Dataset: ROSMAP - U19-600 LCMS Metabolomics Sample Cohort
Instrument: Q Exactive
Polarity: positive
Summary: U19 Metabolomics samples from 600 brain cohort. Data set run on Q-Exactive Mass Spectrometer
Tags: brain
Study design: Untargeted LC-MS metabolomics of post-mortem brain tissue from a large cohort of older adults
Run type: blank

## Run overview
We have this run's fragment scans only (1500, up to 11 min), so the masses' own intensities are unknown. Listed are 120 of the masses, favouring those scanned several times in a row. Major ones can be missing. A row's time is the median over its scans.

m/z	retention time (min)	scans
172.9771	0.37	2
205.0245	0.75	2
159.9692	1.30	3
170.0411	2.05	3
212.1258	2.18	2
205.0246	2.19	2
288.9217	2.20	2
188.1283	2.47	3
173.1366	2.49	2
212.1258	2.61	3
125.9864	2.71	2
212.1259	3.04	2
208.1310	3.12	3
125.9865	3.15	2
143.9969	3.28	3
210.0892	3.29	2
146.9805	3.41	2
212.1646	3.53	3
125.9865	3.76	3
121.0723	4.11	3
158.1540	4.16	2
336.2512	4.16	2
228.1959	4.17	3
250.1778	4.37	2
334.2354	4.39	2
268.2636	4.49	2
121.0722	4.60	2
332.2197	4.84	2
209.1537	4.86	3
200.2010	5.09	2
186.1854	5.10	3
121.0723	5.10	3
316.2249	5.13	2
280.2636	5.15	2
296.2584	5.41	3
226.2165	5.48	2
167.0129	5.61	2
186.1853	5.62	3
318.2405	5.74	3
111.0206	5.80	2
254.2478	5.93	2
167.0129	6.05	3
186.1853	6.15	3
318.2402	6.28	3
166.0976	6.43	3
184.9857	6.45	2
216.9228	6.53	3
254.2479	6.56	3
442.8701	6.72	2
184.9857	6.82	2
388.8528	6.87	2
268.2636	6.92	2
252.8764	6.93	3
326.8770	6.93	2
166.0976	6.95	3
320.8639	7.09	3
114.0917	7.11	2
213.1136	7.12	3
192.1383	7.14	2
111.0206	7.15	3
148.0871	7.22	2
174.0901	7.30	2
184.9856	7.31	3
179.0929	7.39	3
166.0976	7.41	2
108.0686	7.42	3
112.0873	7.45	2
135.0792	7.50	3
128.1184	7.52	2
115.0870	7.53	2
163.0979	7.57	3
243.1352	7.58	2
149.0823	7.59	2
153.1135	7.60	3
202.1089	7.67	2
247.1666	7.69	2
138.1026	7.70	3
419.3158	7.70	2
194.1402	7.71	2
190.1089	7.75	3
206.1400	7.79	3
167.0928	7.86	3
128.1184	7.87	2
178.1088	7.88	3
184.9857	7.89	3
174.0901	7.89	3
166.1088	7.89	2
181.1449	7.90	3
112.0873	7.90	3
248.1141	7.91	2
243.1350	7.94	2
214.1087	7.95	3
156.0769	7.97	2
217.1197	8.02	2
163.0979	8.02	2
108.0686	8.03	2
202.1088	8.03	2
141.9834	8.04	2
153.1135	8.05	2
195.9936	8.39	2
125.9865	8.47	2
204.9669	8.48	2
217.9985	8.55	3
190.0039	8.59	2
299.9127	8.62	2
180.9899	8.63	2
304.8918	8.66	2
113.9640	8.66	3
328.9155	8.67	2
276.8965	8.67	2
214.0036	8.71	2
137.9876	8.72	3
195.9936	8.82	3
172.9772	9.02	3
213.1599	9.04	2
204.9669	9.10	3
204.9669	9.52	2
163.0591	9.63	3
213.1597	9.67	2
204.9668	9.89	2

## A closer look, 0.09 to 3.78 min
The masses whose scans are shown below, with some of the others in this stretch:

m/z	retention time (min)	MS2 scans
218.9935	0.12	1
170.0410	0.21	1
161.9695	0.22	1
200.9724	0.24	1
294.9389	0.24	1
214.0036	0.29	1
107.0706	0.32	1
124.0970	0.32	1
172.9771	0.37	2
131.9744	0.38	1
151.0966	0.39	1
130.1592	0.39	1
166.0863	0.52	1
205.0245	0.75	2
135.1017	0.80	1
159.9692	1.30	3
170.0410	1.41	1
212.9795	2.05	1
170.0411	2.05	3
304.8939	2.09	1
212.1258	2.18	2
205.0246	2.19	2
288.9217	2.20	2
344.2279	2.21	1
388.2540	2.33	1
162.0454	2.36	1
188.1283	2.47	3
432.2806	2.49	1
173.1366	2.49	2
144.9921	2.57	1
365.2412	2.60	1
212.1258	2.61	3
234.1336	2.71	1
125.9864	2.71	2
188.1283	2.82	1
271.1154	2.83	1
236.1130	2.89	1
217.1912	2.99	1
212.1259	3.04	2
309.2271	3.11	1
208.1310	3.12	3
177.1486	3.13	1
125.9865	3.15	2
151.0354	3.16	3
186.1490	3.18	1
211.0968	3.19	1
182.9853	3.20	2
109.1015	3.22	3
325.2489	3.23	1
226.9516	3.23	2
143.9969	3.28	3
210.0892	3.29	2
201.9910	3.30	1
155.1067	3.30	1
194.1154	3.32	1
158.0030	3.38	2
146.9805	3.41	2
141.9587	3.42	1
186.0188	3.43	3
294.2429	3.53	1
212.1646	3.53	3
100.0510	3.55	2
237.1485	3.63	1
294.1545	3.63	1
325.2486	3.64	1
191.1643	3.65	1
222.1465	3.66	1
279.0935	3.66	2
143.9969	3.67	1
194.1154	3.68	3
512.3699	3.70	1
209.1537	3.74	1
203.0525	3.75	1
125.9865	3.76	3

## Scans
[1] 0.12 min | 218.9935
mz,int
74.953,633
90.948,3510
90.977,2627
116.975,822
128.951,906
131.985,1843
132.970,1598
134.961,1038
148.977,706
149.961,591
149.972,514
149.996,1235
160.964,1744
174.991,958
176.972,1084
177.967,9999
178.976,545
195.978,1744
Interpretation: Likely inorganic or metal-containing ion.

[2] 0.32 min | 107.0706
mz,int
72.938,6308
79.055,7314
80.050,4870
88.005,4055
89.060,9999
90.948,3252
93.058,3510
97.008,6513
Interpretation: Tentatively Diethylene glycol, OCCOCCO (C4H10O3, [M+H]+). Some main peaks are unassigned, so the spectrum may be mixed.

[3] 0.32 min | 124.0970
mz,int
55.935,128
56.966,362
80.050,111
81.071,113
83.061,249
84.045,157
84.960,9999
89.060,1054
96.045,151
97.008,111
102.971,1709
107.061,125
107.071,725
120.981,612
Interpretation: Appears at about the same time as scan 2, and together they fit one molecule, C4H10O3, as [M+H]+ there and [M+NH4]+ here. The ion is then C4H14NO3+.

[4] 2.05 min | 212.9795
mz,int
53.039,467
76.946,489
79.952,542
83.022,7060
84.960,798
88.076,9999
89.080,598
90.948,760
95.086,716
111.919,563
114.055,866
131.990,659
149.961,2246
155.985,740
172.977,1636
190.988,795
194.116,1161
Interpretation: No confident formula. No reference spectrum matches.

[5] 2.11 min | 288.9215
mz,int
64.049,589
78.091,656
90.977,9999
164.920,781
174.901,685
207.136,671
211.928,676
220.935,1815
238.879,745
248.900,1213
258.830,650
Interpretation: Likely inorganic or metal-containing ion.

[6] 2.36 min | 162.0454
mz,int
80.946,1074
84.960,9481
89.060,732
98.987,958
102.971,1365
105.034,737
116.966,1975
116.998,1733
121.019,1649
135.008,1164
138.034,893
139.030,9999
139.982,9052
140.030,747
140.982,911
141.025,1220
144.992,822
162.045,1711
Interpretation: By mass alone: 89.060 C4H9O2+. No confident formula. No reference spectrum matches.

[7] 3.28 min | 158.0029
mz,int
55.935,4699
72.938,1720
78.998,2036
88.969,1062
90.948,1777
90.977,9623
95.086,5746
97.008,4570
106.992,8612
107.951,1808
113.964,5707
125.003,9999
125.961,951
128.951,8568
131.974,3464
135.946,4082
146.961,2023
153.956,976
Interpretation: No confident formula. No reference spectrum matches.

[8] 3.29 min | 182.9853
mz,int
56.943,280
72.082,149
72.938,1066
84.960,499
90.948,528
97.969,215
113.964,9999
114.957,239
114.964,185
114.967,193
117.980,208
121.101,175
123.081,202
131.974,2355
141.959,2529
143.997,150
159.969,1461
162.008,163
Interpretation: Likely inorganic or metal-containing ion.

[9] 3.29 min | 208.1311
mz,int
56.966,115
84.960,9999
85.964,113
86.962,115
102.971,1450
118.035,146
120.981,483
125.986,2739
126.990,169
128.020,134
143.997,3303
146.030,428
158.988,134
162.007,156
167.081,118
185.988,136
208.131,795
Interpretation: Composition C10H19NNaO2+; not identified further. Another ion of the same compound would help confirm this. Some main peaks are unassigned, so the spectrum may be mixed.

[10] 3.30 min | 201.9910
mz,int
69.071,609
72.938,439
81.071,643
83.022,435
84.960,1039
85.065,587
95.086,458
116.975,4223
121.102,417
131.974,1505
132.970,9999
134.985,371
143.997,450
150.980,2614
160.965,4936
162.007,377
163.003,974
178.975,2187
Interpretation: Likely inorganic or metal-containing ion.

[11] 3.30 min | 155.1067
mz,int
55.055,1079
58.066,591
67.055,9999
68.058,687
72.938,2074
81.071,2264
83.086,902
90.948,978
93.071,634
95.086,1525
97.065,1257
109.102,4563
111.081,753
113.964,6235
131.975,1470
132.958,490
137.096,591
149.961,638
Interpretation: Likely formula C9H14O2 ([M+H]+, ion C9H15O2+).
Peaks:
- m/z 55.055 C4H7+
- m/z 67.055 C5H7+ (loss of C4H8O2)
- m/z 81.071 C6H9+ (loss of C3H6O2)
- m/z 83.086 C6H11+ (loss of C3H4O2)
- m/z 93.071 C7H9+ (loss of C2H6O2)
- m/z 95.086 C7H11+ (loss of C2H4O2)
- m/z 97.065 C6H9O+ (loss of C3H6O)
- m/z 109.102 C8H13+ (loss of CH2O2)
- m/z 111.081 C7H11O+ (loss of C2H4O)
- m/z 137.096 C9H13O+ (loss of H2O)

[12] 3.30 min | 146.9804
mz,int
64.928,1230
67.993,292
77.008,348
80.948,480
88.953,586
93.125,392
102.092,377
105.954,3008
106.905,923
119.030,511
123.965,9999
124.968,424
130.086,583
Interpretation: Likely inorganic or metal-containing ion.

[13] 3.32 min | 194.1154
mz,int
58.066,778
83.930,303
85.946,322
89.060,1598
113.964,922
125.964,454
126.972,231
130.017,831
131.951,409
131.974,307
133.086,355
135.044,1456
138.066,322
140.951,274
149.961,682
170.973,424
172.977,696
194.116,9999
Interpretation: Likely inorganic or metal-containing ion. A better scan would help confirm this.

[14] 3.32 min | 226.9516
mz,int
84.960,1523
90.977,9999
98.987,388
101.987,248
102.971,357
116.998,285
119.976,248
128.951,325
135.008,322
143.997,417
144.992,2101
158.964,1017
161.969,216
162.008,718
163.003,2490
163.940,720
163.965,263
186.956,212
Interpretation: Likely salt cluster ion.

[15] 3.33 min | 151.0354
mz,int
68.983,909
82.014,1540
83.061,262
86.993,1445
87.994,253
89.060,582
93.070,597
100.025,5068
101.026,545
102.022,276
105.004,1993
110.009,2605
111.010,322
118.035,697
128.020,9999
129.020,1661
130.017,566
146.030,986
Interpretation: Probably not a sample metabolite as such: magnesium adduct ion, MgC5H7N2O2+.

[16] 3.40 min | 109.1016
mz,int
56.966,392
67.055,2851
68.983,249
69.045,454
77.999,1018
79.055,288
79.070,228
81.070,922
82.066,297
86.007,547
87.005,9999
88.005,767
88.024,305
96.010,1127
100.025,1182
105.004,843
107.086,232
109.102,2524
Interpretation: Composition C8H13+; not identified further. Possibly formed in the source. Some main peaks are unassigned, so the spectrum may be mixed.

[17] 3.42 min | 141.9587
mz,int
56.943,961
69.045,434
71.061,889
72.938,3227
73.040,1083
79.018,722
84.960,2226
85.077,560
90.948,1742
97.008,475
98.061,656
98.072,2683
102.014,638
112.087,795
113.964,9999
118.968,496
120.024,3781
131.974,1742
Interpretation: Probably not a sample metabolite as such: iron adduct ion, FeC3H4NO2+.

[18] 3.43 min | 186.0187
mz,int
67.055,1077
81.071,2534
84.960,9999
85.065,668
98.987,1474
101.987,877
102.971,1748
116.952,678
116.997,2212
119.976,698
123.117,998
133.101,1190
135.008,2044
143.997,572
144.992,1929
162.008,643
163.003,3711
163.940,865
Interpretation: No confident formula. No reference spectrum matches.

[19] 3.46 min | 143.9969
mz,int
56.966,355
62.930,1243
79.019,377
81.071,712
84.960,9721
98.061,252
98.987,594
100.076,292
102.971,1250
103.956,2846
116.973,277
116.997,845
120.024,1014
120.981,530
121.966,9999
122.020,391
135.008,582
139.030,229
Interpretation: Likely inorganic or metal-containing ion. A better scan would help confirm this.

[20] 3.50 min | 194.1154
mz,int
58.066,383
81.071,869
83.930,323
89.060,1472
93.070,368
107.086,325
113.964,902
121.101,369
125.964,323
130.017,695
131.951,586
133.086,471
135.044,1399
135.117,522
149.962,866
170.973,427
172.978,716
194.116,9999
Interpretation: Likely inorganic or metal-containing ion. A better scan would help confirm this.

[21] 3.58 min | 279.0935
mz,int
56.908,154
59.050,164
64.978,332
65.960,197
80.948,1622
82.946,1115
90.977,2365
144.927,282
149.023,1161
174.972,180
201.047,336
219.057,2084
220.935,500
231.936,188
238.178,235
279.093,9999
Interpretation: Composition C18H16OP+; not identified further. A better scan would help confirm this.

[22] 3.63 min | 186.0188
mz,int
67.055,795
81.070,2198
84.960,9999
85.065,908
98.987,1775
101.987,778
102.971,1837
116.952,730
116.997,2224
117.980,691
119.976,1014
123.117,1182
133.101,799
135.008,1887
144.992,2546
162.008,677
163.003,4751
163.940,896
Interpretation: No confident formula. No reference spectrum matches.

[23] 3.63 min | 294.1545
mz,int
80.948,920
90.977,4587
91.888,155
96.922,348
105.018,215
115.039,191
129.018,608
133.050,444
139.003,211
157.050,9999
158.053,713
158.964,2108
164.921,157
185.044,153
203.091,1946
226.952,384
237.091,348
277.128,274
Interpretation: Likely Triethyl citrate, CCOC(=O)CC(O)(CC(=O)OCC)C(=O)OCC (C12H20O7, [M+NH4]+). Likely class: Carboxylic acids and derivatives.
Structure candidates for C12H20O7 [M+NH4]+, most likely first:
- Triethyl citrate, CCOC(=O)CC(O)(CC(=O)OCC)C(=O)OCC: 0.89
- none of these: 0.11
Peaks:
- m/z 129.018 C5H5O4+
- m/z 133.050 C5H9O4+
- m/z 157.050 C7H9O4+
- m/z 203.091 C9H15O5+ (loss of C3H9NO2)

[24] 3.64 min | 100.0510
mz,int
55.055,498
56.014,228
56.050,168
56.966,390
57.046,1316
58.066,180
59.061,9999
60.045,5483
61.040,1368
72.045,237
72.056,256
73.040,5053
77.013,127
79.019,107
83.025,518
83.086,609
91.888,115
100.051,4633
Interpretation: Best ion formula, uncertain: C3H6N3O+. The call may need more than this one scan.
Structure candidates for C3H5N3O [M+H]+, most likely first:
- cyanomethylurea, N#CCNC(N)=O: 0.11
- 5-amino-1H-imidazol-4-ol, Nc1[nH]cnc1O: 0.04
- N=C1OC(=N)C1N (in silico): 0.04
- 4-amino-1,3-dihydroimidazol-2-one, Nc1c[nH]c(=O)[nH]1: 0.03
- 2,5-dihydro-1H-1,3,5-triazin-6-one, O=C1NC=NCN1: 0.03
- none of these: 0.75
Peaks:
- m/z 57.046 C2H5N2+ (loss of HNCO)
- m/z 60.045 C2H6NO+ (loss of CN2)
- m/z 73.040 C2H5N2O+ (loss of HCN)
- m/z 83.025 C3H3N2O+ (loss of NH3)
- m/z 100.051 precursor

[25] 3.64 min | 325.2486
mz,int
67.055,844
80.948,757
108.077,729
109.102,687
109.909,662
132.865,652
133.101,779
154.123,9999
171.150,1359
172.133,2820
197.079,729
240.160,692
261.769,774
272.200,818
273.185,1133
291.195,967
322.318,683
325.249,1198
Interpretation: Likely formula C18H32N2O3 ([M+H]+, ion C18H33N2O3+).
Structure candidates for C18H32N2O3 [M+H]+, most likely first:
- CC1(CNC(=O)NCC2(CC(=O)O)CCCCC2)CCCCC1 (in silico): 0.10
- none of these: 0.90
Peaks:
- m/z 67.055 C5H7+
- m/z 109.102 C8H13+
- m/z 133.101 C10H13+
- m/z 154.123 C9H16NO+
- m/z 171.150 C9H19N2O+
- m/z 172.133 C9H18NO2+
- m/z 240.160 C13H22NO3+ (loss of C5H11N)
- m/z 325.249 precursor

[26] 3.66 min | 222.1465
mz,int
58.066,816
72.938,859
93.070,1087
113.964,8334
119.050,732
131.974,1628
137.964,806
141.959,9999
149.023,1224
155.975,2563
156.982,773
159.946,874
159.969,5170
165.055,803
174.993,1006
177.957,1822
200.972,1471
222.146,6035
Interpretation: Likely inorganic or metal-containing ion.

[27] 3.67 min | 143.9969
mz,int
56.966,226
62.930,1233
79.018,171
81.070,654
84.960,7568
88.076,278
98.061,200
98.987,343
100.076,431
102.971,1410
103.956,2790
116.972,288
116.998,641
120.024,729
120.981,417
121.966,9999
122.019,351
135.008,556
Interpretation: Likely inorganic or metal-containing ion. A better scan would help confirm this.

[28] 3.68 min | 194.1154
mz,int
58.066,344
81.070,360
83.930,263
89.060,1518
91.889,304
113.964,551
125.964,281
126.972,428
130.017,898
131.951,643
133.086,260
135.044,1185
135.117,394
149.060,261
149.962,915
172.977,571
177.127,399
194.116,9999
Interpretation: Likely inorganic or metal-containing ion. A better scan would help confirm this.

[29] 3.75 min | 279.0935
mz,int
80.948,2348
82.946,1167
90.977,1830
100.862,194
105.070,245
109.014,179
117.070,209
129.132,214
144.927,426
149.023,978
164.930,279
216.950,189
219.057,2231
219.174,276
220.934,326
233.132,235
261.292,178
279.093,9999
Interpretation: Composition C18H16OP+; not identified further. A better scan would help confirm this.

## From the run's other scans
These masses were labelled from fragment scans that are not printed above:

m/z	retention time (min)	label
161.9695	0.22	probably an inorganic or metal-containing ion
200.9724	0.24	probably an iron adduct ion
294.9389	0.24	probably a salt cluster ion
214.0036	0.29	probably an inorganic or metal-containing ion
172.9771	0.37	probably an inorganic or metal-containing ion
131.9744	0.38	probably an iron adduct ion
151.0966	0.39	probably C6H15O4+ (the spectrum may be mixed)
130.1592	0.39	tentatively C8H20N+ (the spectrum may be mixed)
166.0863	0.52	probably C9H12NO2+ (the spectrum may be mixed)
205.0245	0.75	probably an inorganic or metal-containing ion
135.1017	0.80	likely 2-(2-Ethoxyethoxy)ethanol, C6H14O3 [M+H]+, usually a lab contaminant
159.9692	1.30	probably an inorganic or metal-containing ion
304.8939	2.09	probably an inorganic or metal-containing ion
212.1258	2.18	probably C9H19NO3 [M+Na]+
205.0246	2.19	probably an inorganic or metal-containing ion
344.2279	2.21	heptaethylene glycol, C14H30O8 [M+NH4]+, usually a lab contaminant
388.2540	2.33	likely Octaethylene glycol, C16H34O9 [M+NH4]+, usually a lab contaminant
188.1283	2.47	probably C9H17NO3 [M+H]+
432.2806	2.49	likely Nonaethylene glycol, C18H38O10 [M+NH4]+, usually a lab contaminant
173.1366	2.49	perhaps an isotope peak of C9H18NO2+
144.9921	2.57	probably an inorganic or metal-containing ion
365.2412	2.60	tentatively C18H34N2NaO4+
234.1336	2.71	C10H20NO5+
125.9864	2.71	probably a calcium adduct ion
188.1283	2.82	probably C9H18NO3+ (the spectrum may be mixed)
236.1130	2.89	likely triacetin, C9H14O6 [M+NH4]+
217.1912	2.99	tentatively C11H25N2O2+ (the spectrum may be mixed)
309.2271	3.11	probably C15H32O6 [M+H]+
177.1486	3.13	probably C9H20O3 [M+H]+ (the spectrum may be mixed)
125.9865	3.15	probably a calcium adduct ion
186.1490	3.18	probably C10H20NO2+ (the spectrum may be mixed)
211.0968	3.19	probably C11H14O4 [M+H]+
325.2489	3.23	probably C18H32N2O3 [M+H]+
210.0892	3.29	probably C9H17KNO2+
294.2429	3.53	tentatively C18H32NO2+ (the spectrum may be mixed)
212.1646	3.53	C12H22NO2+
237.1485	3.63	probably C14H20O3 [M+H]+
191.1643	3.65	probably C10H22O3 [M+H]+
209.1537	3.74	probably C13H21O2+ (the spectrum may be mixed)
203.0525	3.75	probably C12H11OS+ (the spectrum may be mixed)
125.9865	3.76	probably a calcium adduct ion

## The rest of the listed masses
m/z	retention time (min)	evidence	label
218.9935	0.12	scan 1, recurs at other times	probably an inorganic or metal-containing ion (perhaps background, or a peak's tail)
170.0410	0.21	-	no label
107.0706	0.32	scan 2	tentatively Diethylene glycol, C4H10O3 [M+H]+ (the spectrum may be mixed), usually a lab contaminant
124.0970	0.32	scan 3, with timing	probably [M+NH4]+ of the molecule that gives 107.0706 (tentatively Diethylene glycol), usually a lab contaminant
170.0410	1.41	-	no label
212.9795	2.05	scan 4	no label
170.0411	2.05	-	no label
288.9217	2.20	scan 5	probably an inorganic or metal-containing ion
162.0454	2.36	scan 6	no label
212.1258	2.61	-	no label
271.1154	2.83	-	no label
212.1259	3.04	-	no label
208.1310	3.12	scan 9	probably C10H19NNaO2+ (the spectrum may be mixed)
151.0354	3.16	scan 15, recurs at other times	probably a magnesium adduct ion (perhaps background, or a peak's tail)
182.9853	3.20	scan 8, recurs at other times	probably an inorganic or metal-containing ion (perhaps background, or a peak's tail)
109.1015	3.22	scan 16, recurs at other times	probably C8H13+ (the spectrum may be mixed) (perhaps background, or a peak's tail)
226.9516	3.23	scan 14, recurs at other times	probably a salt cluster ion (perhaps background, or a peak's tail)
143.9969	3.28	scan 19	probably an inorganic or metal-containing ion
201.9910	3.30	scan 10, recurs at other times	probably an inorganic or metal-containing ion (perhaps background, or a peak's tail)
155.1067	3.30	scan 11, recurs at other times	probably C9H14O2 [M+H]+ (perhaps background, or a peak's tail)
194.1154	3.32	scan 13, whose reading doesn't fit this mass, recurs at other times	no label (perhaps background, or a peak's tail)
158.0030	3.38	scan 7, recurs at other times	no label (perhaps background, or a peak's tail)
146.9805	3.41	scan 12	probably an inorganic or metal-containing ion
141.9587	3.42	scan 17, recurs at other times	probably an iron adduct ion (perhaps background, or a peak's tail)
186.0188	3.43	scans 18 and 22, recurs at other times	no label (perhaps background, or a peak's tail)
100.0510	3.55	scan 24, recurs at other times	tentatively C3H6N3O+ (perhaps background, or a peak's tail)
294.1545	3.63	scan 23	likely Triethyl citrate, C12H20O7 [M+NH4]+, usually a lab contaminant
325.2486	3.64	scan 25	probably C18H32N2O3 [M+H]+
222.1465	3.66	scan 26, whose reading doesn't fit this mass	no label
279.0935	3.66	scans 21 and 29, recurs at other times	probably C18H16OP+ (perhaps background, or a peak's tail)
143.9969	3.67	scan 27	probably an inorganic or metal-containing ion
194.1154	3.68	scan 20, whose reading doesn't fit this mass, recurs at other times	no label (perhaps background, or a peak's tail)
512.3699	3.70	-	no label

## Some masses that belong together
- At 0.32 min, 2 masses probably come from one molecule, tentatively Diethylene glycol (C4H10O3), usually a lab contaminant: 107.0706 [M+H]+ and 124.0970 [M+NH4]+.